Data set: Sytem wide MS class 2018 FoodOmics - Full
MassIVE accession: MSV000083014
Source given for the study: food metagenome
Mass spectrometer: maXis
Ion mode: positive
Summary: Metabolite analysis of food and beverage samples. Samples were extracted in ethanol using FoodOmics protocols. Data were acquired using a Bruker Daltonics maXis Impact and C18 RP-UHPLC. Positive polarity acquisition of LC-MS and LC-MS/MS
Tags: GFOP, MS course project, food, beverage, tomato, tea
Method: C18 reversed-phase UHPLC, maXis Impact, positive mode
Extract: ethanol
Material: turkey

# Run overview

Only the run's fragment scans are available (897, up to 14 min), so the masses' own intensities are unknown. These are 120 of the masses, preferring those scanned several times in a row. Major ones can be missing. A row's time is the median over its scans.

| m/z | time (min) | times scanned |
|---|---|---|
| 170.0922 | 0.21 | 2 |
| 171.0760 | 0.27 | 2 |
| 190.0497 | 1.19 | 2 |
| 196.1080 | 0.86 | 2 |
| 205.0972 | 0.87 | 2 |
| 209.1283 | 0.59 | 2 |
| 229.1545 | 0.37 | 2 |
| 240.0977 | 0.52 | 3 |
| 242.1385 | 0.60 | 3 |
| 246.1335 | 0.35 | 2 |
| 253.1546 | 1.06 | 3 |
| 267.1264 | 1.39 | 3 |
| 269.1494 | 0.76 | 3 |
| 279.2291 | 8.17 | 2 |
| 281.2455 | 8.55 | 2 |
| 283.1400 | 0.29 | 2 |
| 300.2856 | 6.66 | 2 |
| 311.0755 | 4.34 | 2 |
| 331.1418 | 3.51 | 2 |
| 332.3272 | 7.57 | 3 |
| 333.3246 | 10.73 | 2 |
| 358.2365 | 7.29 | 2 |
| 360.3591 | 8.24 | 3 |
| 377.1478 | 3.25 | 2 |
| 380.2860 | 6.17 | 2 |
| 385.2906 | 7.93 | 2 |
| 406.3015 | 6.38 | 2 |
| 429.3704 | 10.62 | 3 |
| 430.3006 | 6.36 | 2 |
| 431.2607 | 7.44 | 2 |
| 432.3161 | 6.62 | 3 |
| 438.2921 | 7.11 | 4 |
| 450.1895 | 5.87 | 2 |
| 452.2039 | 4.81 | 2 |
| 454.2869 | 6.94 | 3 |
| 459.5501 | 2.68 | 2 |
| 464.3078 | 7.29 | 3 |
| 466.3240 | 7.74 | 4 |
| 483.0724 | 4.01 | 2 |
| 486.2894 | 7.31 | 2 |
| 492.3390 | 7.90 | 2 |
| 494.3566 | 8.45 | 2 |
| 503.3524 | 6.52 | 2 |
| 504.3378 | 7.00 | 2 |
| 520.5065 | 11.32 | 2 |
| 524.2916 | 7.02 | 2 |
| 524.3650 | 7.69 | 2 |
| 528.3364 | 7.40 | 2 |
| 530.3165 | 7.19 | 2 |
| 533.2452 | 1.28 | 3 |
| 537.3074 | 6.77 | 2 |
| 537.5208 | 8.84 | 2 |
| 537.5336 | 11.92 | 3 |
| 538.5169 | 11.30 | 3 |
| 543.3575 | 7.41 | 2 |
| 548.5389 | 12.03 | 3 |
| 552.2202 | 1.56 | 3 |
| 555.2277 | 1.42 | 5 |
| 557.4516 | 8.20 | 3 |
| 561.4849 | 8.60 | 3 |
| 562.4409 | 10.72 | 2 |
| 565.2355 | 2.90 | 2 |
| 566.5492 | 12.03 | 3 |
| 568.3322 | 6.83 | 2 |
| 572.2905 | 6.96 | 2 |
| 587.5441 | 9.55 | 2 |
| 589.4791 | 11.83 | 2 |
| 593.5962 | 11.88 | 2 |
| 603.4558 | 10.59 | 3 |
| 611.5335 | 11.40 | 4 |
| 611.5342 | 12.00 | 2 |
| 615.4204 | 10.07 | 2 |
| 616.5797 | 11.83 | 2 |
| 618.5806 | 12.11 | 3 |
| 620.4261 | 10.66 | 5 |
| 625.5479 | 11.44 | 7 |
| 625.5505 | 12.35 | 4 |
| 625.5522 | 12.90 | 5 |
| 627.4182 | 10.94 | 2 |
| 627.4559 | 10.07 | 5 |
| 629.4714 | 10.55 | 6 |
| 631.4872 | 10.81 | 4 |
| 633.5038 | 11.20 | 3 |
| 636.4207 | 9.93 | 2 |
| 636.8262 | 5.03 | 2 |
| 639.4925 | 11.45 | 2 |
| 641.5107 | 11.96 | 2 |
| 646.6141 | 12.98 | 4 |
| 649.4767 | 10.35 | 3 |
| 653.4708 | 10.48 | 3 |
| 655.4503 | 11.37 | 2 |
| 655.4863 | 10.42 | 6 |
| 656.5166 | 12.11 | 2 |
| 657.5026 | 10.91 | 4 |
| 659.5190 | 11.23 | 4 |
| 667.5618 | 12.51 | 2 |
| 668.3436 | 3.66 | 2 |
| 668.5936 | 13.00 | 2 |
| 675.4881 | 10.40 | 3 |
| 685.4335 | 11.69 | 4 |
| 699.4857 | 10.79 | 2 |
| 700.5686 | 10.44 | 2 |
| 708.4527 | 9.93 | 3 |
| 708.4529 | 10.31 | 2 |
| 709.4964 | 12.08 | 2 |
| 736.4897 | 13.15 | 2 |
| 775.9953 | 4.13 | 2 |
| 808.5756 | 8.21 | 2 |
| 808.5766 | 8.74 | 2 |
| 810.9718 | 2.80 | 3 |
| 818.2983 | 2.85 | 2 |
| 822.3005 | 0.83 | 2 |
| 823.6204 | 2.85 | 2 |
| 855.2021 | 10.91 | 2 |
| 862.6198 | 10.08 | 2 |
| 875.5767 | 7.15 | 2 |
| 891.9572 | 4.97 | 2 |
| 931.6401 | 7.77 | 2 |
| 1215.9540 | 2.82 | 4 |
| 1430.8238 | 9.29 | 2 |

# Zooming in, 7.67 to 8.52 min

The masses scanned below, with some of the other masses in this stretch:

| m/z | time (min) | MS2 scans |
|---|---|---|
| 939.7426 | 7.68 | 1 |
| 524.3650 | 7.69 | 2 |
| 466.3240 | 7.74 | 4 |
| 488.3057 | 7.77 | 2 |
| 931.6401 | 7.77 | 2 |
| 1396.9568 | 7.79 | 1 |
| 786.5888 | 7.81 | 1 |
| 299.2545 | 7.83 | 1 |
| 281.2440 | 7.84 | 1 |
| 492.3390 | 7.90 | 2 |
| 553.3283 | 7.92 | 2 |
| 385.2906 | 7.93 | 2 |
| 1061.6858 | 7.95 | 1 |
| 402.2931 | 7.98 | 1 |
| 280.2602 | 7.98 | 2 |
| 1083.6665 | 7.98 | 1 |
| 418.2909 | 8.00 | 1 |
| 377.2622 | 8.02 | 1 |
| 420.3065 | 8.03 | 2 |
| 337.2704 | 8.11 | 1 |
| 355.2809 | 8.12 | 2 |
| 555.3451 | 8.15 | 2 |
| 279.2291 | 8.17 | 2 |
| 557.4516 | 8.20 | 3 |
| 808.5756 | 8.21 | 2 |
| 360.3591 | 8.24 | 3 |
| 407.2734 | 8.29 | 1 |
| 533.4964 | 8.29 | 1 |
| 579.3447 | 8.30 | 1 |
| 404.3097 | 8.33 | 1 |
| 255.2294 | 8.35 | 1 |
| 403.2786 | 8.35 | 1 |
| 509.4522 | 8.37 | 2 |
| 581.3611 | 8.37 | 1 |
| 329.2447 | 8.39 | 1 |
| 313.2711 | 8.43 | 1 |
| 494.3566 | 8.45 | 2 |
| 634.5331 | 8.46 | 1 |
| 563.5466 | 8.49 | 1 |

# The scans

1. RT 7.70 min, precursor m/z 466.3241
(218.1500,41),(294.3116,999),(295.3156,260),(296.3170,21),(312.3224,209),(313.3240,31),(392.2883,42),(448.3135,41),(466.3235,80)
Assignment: Likely formula C23H48NO6P ([M+H]+, ion C23H49NO6P+). Confidence 0.98. Likely class: Glycerophospholipids.
Structure candidates for C23H48NO6P [M+H]+, most likely first: CCCCCCCCC=CCCCCCCCCNCCOP(=O)(O)OCC(O)CO (in silico): 0.09; not listed: 0.91
Peaks: 466.3235 C23H49NO6P+ (precursor); 448.3135 C23H47NO5P+ (H2O lost); 392.2883 C20H43NO4P+ (C3H6O2 lost); 312.3224 C20H42NO+; 294.3116 C20H40N+

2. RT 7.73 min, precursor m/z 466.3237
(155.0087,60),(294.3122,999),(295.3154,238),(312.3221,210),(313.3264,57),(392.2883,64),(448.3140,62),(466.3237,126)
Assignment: Composition C23H49NO6P+; not identified further. Confidence 1.00. Likely class: Glycerophospholipids.
Peaks: 466.3237 C23H49NO6P+ (precursor); 448.3140 C23H47NO5P+ (H2O lost); 392.2883 C20H43NO4P+ (C3H6O2 lost); 312.3221 C20H42NO+; 294.3122 C20H40N+; 155.0087 C3H8O5P+

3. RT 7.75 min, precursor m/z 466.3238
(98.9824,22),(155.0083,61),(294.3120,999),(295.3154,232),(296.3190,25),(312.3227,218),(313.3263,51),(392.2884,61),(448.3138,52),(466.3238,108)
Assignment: Composition C23H49NO6P+; not identified further. Confidence 1.00. Likely class: Glycerophospholipids.
Peaks: 466.3238 C23H49NO6P+ (precursor); 448.3138 C23H47NO5P+ (H2O lost); 392.2884 C20H43NO4P+ (C3H6O2 lost); 312.3227 C20H42NO+; 294.3120 C20H40N+; 155.0083 C3H8O5P+

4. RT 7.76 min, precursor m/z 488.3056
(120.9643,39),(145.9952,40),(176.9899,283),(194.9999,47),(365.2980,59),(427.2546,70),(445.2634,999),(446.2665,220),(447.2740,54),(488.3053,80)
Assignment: Comes out with scan 1, and together they fit one molecule, C23H48NO6P, as [M+H]+ there and [M+Na]+ here. The ion is then C23H48NNaO6P+.
Peaks: 488.3053 C23H48NNaO6P+ (precursor); 445.2634 C21H43NaO6P+ (C2H5N lost); 427.2546 C21H41NaO5P+ (C2H7NO lost); 365.2980 C21H42NaO3+; 194.9999 C3H9NaO6P+; 176.9899 C3H7NaO5P+

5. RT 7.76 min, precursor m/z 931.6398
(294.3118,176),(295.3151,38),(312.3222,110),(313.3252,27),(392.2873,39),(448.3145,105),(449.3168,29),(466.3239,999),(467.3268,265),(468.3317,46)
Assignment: Comes out with scan 1, and the two masses fit one molecule, C23H48NO6P, as [M+H]+ there and [2M+H]+ here. The ion is then C46H97N2O12P2+.
Peaks: 312.3222 C20H42NO+; 294.3118 C20H40N+

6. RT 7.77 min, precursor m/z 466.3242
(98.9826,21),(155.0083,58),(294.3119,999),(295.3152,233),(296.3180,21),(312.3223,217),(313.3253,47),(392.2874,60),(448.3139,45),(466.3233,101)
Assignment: Composition C23H49NO6P+; not identified further. Confidence 1.00. Likely class: Glycerophospholipids.
Peaks: 466.3233 C23H49NO6P+ (precursor); 448.3139 C23H47NO5P+ (H2O lost); 392.2874 C20H43NO4P+ (C3H6O2 lost); 312.3223 C20H42NO+; 294.3119 C20H40N+; 155.0083 C3H8O5P+

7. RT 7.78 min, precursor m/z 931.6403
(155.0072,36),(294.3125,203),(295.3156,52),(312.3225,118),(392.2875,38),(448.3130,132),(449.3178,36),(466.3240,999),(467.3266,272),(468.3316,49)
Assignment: Comes out with scan 1, and together they fit one molecule, C23H48NO6P, as [M+H]+ there and [2M+H]+ here. So this ion is probably C46H97N2O12P2+.
Peaks: 312.3225 C20H42NO+; 294.3125 C20H40N+

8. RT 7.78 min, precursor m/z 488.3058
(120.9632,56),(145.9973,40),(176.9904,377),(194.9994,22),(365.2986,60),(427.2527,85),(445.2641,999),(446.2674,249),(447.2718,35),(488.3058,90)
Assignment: Appears at about the same time as scan 1, and together they fit one molecule, C23H48NO6P, as [M+H]+ there and [M+Na]+ here. That would make the ion C23H48NNaO6P+.
Peaks: 488.3058 C23H48NNaO6P+ (precursor); 445.2641 C21H43NaO6P+ (C2H5N lost); 427.2527 C21H41NaO5P+ (C2H7NO lost); 365.2986 C21H42NaO3+; 176.9904 C3H7NaO5P+

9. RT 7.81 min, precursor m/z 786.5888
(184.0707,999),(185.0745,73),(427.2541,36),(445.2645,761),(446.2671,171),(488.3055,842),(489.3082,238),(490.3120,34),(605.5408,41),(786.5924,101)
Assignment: Ion formula probably C44H85NO8P+. Confidence 0.72.
Peaks: 786.5924 C44H85NO8P+ (precursor); 488.3055 C25H47NO6P+; 445.2645 C23H42O6P+; 184.0707 C5H15NO4P+

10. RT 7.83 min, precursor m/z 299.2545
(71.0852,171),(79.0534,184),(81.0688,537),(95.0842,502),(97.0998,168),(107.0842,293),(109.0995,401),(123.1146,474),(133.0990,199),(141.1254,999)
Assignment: [M+H]+ of C18H34O3; best candidate, uncertain: 10-Oxooctadecanoic acid, CCCCCCCCC(=O)CCCCCCCCC(=O)O. Confidence 0.65. Likely class: Fatty Acyls.
Structure candidates for C18H34O3 [M+H]+, most likely first: 10-Oxooctadecanoic acid, CCCCCCCCC(=O)CCCCCCCCC(=O)O: 0.65; not listed: 0.35
Peaks: 141.1254 C9H17O+; 133.0990 C10H13+; 123.1146 C9H15+; 109.0995 C8H13+; 107.0842 C8H11+; 97.0998 C7H13+; 95.0842 C7H11+; 81.0688 C6H9+; 79.0534 C6H7+; 71.0852 C5H11+

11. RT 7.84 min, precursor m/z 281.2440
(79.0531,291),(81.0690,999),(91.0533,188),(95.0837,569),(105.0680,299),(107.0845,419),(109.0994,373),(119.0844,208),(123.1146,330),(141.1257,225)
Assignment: Appears at about the same time as scan 10, and together they fit one molecule, C18H34O3, as [M+H]+ there and [M+H-H2O]+ here. That would make the ion C18H33O2+.
Peaks: 141.1257 C9H17O+; 123.1146 C9H15+; 119.0844 C9H11+; 109.0994 C8H13+; 107.0845 C8H11+; 105.0680 C8H9+; 95.0837 C7H11+; 91.0533 C7H7+; 81.0690 C6H9+; 79.0531 C6H7+

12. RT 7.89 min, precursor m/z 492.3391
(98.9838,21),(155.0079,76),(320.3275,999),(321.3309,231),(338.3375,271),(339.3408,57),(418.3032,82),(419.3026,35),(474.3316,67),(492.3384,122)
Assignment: Likely the lipid LPE O-20:2 (C25H50NO6P, [M+H]+). Confidence 0.88.
Peaks: 492.3384 C25H51NO6P+ (precursor); 474.3316 C25H49NO5P+ (H2O lost); 418.3032 C22H45NO4P+ (C3H6O2 lost); 338.3375 C22H44NO+; 320.3275 C22H42N+; 155.0079 C3H8O5P+

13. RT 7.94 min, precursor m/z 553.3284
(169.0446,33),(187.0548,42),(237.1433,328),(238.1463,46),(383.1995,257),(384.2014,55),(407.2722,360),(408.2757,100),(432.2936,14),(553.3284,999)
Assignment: Likely formula C28H50O9 ([M+Na]+, ion C28H50NaO9+). Confidence 1.00. Likely class: Fatty Acyls.
Peaks: 553.3284 C28H50NaO9+ (precursor); 407.2722 C22H40NaO5+; 237.1433 C12H22NaO3+; 187.0548 C6H12NaO5+; 169.0446 C6H10NaO4+

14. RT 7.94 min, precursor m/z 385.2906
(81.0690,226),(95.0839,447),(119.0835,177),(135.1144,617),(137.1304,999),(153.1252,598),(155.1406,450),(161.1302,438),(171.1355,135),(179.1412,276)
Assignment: Ion formula probably C22H41O5+. Confidence 0.72.
Peaks: 179.1412 C12H19O+; 171.1355 C10H19O2+; 161.1302 C12H17+; 155.1406 C10H19O+; 153.1252 C10H17O+; 137.1304 C10H17+; 135.1144 C10H15+; 119.0835 C9H11+; 95.0839 C7H11+; 81.0690 C6H9+

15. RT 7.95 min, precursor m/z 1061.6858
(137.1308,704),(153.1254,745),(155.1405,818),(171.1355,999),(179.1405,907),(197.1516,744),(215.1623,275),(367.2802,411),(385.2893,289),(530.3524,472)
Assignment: Ion formula probably C56H101O18+. This ion alone may not settle the call. Confidence 0.73.
Peaks: 367.2802 C22H39O4+; 215.1623 C12H23O3+; 197.1516 C12H21O2+; 179.1405 C12H19O+; 171.1355 C10H19O2+; 155.1405 C10H19O+; 153.1254 C10H17O+; 137.1308 C10H17+

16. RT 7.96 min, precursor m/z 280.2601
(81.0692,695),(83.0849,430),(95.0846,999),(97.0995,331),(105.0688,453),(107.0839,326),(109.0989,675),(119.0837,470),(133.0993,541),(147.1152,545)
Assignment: A weak lead: FA 18:2 amide, C18H33NO, [M+H]+. Confidence 0.67.
Peaks: 147.1152 C11H15+; 133.0993 C10H13+; 119.0837 C9H11+; 109.0989 C8H13+; 107.0839 C8H11+; 105.0688 C8H9+; 97.0995 C7H13+; 95.0846 C7H11+; 83.0849 C6H11+; 81.0692 C6H9+

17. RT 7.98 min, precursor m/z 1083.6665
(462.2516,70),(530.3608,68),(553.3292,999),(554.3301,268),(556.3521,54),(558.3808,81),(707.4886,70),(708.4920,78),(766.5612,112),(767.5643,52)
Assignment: Appears at about the same time as scan 13, and the two masses fit one molecule, C28H50O9, as [M+Na]+ there and [2M+Na]+ here. That would make the ion C56H100NaO18+.

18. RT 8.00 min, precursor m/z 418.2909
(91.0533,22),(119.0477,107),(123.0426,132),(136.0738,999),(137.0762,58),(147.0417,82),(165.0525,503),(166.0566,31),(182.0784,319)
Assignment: Likely formula C25H39NO4 ([M+H]+, ion C25H40NO4+). Confidence 0.97. Likely class: Carboxylic acids and derivatives.
Peaks: 182.0784 C9H12NO3+; 165.0525 C9H9O3+; 147.0417 C9H7O2+; 136.0738 C8H10NO+; 123.0426 C7H7O2+; 119.0477 C8H7O+

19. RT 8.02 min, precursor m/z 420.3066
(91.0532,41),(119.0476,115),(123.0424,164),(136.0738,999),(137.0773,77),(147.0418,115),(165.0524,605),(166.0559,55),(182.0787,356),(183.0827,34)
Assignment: Likely Tyr-C16:0, CCCCCCCCCCCCCCCC(=O)NC(Cc1ccc(O)cc1)C(=O)O or a close isomer (C25H41NO4, [M+H]+). Confidence 0.82. Likely class: Carboxylic acids and derivatives.
Peaks: 182.0787 C9H12NO3+; 165.0524 C9H9O3+; 147.0418 C9H7O2+; 136.0738 C8H10NO+; 123.0424 C7H7O2+; 119.0476 C8H7O+; 91.0532 C7H7+

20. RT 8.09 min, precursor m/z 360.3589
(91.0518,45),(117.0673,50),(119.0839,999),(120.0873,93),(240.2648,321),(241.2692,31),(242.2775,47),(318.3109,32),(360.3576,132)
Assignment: Tentatively (4-ethylphenyl)methyl-dimethyl-tetradecylazanium, CCCCCCCCCCCCCC[N+](C)(C)Cc1ccc(CC)cc1 or a related isomer (C25H46N, [M]+). Confidence 0.61. Likely class: Benzene and substituted derivatives.
Peaks: 360.3576 C25H46N+ (precursor); 240.2648 C16H34N+; 119.0839 C9H11+; 117.0673 C9H9+; 91.0518 C7H7+

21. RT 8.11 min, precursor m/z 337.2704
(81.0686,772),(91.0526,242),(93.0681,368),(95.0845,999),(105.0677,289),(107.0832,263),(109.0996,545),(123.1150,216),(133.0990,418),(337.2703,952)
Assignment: A weak lead: MG 18:2, C21H38O4, [M+H-H2O]+. Confidence 0.58.
Peaks: 337.2703 C21H37O3+ (precursor); 133.0990 C10H13+; 123.1150 C9H15+; 109.0996 C8H13+; 107.0832 C8H11+; 105.0677 C8H9+; 95.0845 C7H11+; 93.0681 C7H9+; 91.0526 C7H7+; 81.0686 C6H9+

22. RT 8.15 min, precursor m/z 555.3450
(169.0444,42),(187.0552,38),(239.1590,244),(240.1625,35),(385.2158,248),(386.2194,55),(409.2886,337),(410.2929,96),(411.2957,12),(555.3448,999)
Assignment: Tentatively CCCCCCCCCC(CC(=O)OC(CCCCCCC)CC(=O)O)OC1OC(C)C(O)C(O)C1O or a related isomer (C28H52O9, [M+Na]+). Confidence 0.51. Likely class: Fatty Acyls. A better scan would help confirm this.
Structure candidates for C28H52O9 [M+Na]+, most likely first: CCCCCCCCCC(CC(=O)OC(CCCCCCC)CC(=O)O)OC1OC(C)C(O)C(O)C1O: 0.31; CCCCCCCCCC(CC(=O)O)OC(=O)CC(CCCCCCC)OC1OC(C)C(O)C(O)C1O: 0.08; not listed: 0.61
Peaks: 555.3448 C28H52NaO9+ (precursor); 409.2886 C22H42NaO5+; 239.1590 C12H24NaO3+; 187.0552 C6H12NaO5+; 169.0444 C6H10NaO4+

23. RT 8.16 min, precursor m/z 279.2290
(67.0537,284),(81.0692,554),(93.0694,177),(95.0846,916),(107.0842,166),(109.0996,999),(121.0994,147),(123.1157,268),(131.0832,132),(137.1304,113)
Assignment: Composition C18H31O2+; not identified further. Confidence 1.00. Likely class: Fatty Acyls.
Peaks: 137.1304 C10H17+; 131.0832 C10H11+; 123.1157 C9H15+; 121.0994 C9H13+; 109.0996 C8H13+; 107.0842 C8H11+; 95.0846 C7H11+; 93.0694 C7H9+; 81.0692 C6H9+; 67.0537 C5H7+

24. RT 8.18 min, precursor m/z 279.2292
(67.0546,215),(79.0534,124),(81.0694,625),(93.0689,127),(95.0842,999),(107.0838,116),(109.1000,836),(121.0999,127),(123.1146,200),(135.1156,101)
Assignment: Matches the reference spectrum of FA 18:3: C18H30O2, ion [M+H]+. Belongs to fatty acid.
Peaks: 135.1156 C10H15+; 123.1146 C9H15+; 121.0999 C9H13+; 109.1000 C8H13+; 107.0838 C8H11+; 95.0842 C7H11+; 93.0689 C7H9+; 81.0694 C6H9+; 79.0534 C6H7+; 67.0546 C5H7+

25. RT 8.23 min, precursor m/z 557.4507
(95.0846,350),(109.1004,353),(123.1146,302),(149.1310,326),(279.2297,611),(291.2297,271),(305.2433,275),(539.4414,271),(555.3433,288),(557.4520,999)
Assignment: Comes out with scan 24, and the two masses fit one molecule, C18H30O2, as [M+H]+ there and [2M+H]+ here. That would make the ion C36H61O4+.
Peaks: 557.4520 C36H61O4+ (precursor); 539.4414 C36H59O3+ (H2O lost); 305.2433 C20H33O2+; 291.2297 C19H31O2+; 279.2297 C18H31O2+; 149.1310 C11H17+; 123.1146 C9H15+; 109.1004 C8H13+; 95.0846 C7H11+

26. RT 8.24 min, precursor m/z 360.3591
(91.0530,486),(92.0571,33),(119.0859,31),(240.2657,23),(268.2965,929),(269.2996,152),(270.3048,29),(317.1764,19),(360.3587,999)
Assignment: [M]+ of C25H46N: Cetalkonium, CCCCCCCCCCCCCCCC[N+](C)(C)Cc1ccccc1, or an isomer much like it. Confidence 0.97. Likely class: Benzene and substituted derivatives.
Peaks: 360.3587 C25H46N+ (precursor); 268.2965 C18H38N+ (C7H8 lost); 91.0530 C7H7+

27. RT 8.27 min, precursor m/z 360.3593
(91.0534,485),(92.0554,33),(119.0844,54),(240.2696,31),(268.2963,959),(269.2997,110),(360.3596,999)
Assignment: [M]+ of C25H46N: Cetalkonium, CCCCCCCCCCCCCCCC[N+](C)(C)Cc1ccccc1, or an isomer much like it. Confidence 0.97. Likely class: Benzene and substituted derivatives.
Peaks: 360.3596 C25H46N+ (precursor); 268.2963 C18H38N+ (C7H8 lost); 119.0844 C9H11+; 91.0534 C7H7+

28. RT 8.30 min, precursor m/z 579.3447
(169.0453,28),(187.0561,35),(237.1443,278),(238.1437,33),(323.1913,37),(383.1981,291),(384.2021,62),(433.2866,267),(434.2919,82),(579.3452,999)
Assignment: Likely formula C30H52O9 ([M+Na]+, ion C30H52NaO9+). Confidence 0.98. Likely class: Fatty Acyls.
Peaks: 579.3452 C30H52NaO9+ (precursor); 433.2866 C24H42NaO5+; 383.1981 C18H32NaO7+; 187.0561 C6H12NaO5+; 169.0453 C6H10NaO4+

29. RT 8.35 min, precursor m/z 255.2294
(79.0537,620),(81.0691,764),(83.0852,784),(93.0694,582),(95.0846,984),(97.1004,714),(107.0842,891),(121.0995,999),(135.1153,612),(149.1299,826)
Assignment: Composition C16H31O2+; not identified further. Confidence 1.00. Likely class: Fatty Acyls.
Peaks: 135.1153 C10H15+; 121.0995 C9H13+; 107.0842 C8H11+; 97.1004 C7H13+; 95.0846 C7H11+; 93.0694 C7H9+; 83.0852 C6H11+; 81.0691 C6H9+; 79.0537 C6H7+

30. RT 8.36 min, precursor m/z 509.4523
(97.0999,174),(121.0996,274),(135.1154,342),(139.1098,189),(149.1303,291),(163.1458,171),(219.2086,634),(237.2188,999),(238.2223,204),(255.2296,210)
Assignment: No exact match. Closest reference: *OC(CC=CCCCCCCCC(=O)O)CCCCCC with * = one 16:1 acyl chain ([M+H]+ 535.4721), shifted by -26.0157 (-C2H2). Ion C32H61O4+, neutral C32H60O4. The link is tentative.
Peaks: 255.2296 C16H31O2+; 237.2188 C16H29O+; 219.2086 C16H27+; 163.1458 C12H19+; 149.1303 C11H17+; 139.1098 C9H15O+; 135.1154 C10H15+; 121.0996 C9H13+

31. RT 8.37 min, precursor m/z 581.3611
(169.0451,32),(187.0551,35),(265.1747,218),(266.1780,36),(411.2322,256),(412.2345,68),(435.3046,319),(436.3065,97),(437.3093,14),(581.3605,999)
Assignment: Likely formula C30H54O9 ([M+Na]+, ion C30H54NaO9+). Confidence 1.00. Likely class: Fatty Acyls.
Structure candidates for C30H54O9 [M+Na]+, most likely first: CCCCCCC=CCCCC(CC(=O)OC(CCCCCCC)CC(=O)O)OC1OC(C)C(O)C(O)C1O: 0.24; not listed: 0.76
Peaks: 581.3605 C30H54NaO9+ (precursor); 435.3046 C24H44NaO5+; 265.1747 C14H26NaO3+; 187.0551 C6H12NaO5+; 169.0451 C6H10NaO4+

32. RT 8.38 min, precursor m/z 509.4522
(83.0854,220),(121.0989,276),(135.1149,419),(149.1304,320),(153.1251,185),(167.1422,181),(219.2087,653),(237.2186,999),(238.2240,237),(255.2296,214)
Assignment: Composition C32H61O4+; not identified further. Confidence 1.00. Likely class: Fatty Acyls.
Peaks: 255.2296 C16H31O2+; 237.2186 C16H29O+; 219.2087 C16H27+; 167.1422 C11H19O+; 153.1251 C10H17O+; 149.1304 C11H17+; 135.1149 C10H15+; 121.0989 C9H13+; 83.0854 C6H11+

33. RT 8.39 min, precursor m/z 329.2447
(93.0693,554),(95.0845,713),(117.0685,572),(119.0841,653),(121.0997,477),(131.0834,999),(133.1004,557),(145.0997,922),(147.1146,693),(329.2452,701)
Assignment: FA 22:6, C22H32O2, [M+H]+ (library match). Double-bond position and branching are not determined. (fatty acid).
Peaks: 329.2452 C22H33O2+ (precursor); 147.1146 C11H15+; 145.0997 C11H13+; 133.1004 C10H13+; 131.0834 C10H11+; 121.0997 C9H13+; 119.0841 C9H11+; 117.0685 C9H9+; 95.0845 C7H11+; 93.0693 C7H9+

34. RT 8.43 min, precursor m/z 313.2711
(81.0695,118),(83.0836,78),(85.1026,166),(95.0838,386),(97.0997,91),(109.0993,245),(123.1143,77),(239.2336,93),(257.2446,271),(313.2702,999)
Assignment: Composition C19H37O3+; not identified further. Confidence 1.00.
Peaks: 313.2702 C19H37O3+ (precursor); 257.2446 C16H33O2+ (C3H4O lost); 239.2336 C16H31O+ (C3H6O2 lost); 123.1143 C9H15+; 109.0993 C8H13+; 97.0997 C7H13+; 95.0838 C7H11+; 83.0836 C6H11+; 81.0695 C6H9+

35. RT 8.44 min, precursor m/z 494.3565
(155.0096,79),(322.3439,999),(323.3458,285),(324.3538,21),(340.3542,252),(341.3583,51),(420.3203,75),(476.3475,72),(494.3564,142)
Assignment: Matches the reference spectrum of LPE O-20:1: C25H52NO6P, ion [M+H]+. The chain is known only by its carbons and double bonds. (ether lysophosphatidylethanolamine).
Peaks: 494.3564 C25H53NO6P+ (precursor); 476.3475 C25H51NO5P+ (H2O lost); 420.3203 C22H47NO4P+ (C3H6O2 lost); 340.3542 C22H46NO+; 322.3439 C22H44N+; 155.0096 C3H8O5P+

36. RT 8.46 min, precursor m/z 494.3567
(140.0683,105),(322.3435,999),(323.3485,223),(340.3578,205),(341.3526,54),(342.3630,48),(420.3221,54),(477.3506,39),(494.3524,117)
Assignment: LPE O-20:1, C25H52NO6P, [M+H]+ (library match). Belongs to ether lysophosphatidylethanolamine.
Peaks: 494.3524 C25H53NO6P+ (precursor); 420.3221 C22H47NO4P+ (C3H6O2 lost); 340.3578 C22H46NO+; 322.3435 C22H44N+

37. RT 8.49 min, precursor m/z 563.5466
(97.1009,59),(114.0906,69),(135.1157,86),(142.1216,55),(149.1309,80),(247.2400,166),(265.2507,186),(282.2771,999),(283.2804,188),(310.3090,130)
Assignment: Composition C36H71N2O2+; not identified further. Confidence 1.00. Likely class: Fatty Acyls.
Peaks: 310.3090 C20H40NO+; 282.2771 C18H36NO+; 265.2507 C18H33O+; 247.2400 C18H31+; 149.1309 C11H17+; 142.1216 C8H16NO+; 135.1157 C10H15+; 114.0906 C6H12NO+; 97.1009 C7H13+

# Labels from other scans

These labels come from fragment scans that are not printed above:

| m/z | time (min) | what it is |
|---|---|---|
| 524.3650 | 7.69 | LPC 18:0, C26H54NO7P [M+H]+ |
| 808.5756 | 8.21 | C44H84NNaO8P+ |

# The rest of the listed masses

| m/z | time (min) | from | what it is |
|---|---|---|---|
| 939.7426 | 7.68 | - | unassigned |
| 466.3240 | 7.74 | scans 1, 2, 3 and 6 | probably C23H48NO6P [M+H]+ |
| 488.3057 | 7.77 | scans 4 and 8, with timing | probably [M+Na]+ of the molecule that gives 466.3240 (C23H48NO6P) |
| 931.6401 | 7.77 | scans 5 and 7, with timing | probably [2M+H]+ of the molecule that gives 466.3240 (C23H48NO6P) |
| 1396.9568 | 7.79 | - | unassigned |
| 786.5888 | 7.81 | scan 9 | tentatively C44H85NO8P+ |
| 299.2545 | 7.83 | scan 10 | tentatively 10-Oxooctadecanoic acid, C18H34O3 [M+H]+ |
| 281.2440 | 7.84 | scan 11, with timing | probably [M+H-H2O]+ of the molecule that gives 299.2545 (tentatively 10-Oxooctadecanoic acid) |
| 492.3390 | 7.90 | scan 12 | likely LPE O-20:2, C25H50NO6P [M+H]+ |
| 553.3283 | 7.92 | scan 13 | probably C28H50O9 [M+Na]+ |
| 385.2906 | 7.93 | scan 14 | tentatively C22H41O5+ |
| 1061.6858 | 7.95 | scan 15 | tentatively C56H101O18+ |
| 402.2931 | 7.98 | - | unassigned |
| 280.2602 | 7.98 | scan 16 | tentatively FA 18:2 amide, C18H33NO [M+H]+, usually a lab contaminant |
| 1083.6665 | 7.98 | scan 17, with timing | probably [2M+Na]+ of the molecule that gives 553.3283 (C28H50O9) |
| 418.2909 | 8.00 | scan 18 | probably C25H39NO4 [M+H]+ |
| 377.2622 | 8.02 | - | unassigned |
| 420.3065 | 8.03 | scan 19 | likely Tyr-C16:0 or an isomer, C25H41NO4 [M+H]+ |
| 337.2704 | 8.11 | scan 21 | tentatively MG 18:2, C21H38O4 [M+H-H2O]+ |
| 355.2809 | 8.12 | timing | probably [M+H]+ of the molecule that gives 337.2704 (tentatively MG 18:2) |
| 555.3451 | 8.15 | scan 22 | tentatively CCCCCCCCCC(CC(=O)OC(CCCCCCC)CC(=O)O)OC1OC(C)C(O)C(O)C1O or an isomer, C28H52O9 [M+Na]+ |
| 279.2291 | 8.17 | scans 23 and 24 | putatively FA 18:3, C18H30O2 [M+H]+ |
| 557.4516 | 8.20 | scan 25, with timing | probably [2M+H]+ of the molecule that gives 279.2291 (putatively FA 18:3) |
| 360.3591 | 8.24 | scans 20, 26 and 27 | Cetalkonium or an isomer, C25H46N [M]+, usually a lab contaminant |
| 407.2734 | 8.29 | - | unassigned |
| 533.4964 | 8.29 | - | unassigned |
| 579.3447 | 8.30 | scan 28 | probably C30H52O9 [M+Na]+ |
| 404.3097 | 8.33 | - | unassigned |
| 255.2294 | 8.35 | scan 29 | C16H31O2+ |
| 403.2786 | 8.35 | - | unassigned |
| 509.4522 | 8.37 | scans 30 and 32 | probably C32H60O4 [M+H]+ |
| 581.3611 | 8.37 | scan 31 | probably C30H54O9 [M+Na]+ |
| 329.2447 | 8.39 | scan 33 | putatively FA 22:6, C22H32O2 [M+H]+ |
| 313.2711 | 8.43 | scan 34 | C19H37O3+ |
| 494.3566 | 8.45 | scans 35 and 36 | putatively LPE O-20:1, C25H52NO6P [M+H]+ |
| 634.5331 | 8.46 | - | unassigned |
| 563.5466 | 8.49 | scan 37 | C36H71N2O2+ |

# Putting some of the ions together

- At 7.74 min, 3 masses probably come from one molecule, C23H48NO6P: 466.3240 [M+H]+, 488.3057 [M+Na]+ and 931.6401 [2M+H]+.
- At 7.83 min, 2 masses probably come from one molecule, tentatively 10-Oxooctadecanoic acid (C18H34O3): 299.2545 [M+H]+ and 281.2440 [M+H-H2O]+.
- At 7.92 min, 2 masses probably come from one molecule, C28H50O9: 553.3283 [M+Na]+ and 1083.6665 [2M+Na]+.
- At 8.11 min, 2 masses probably come from one molecule, tentatively MG 18:2 (C21H38O4): 337.2704 [M+H-H2O]+ and 355.2809 [M+H]+.
- At 8.17 min, 2 masses probably come from one molecule, putatively FA 18:3 (C18H30O2): 279.2291 [M+H]+ and 557.4516 [2M+H]+.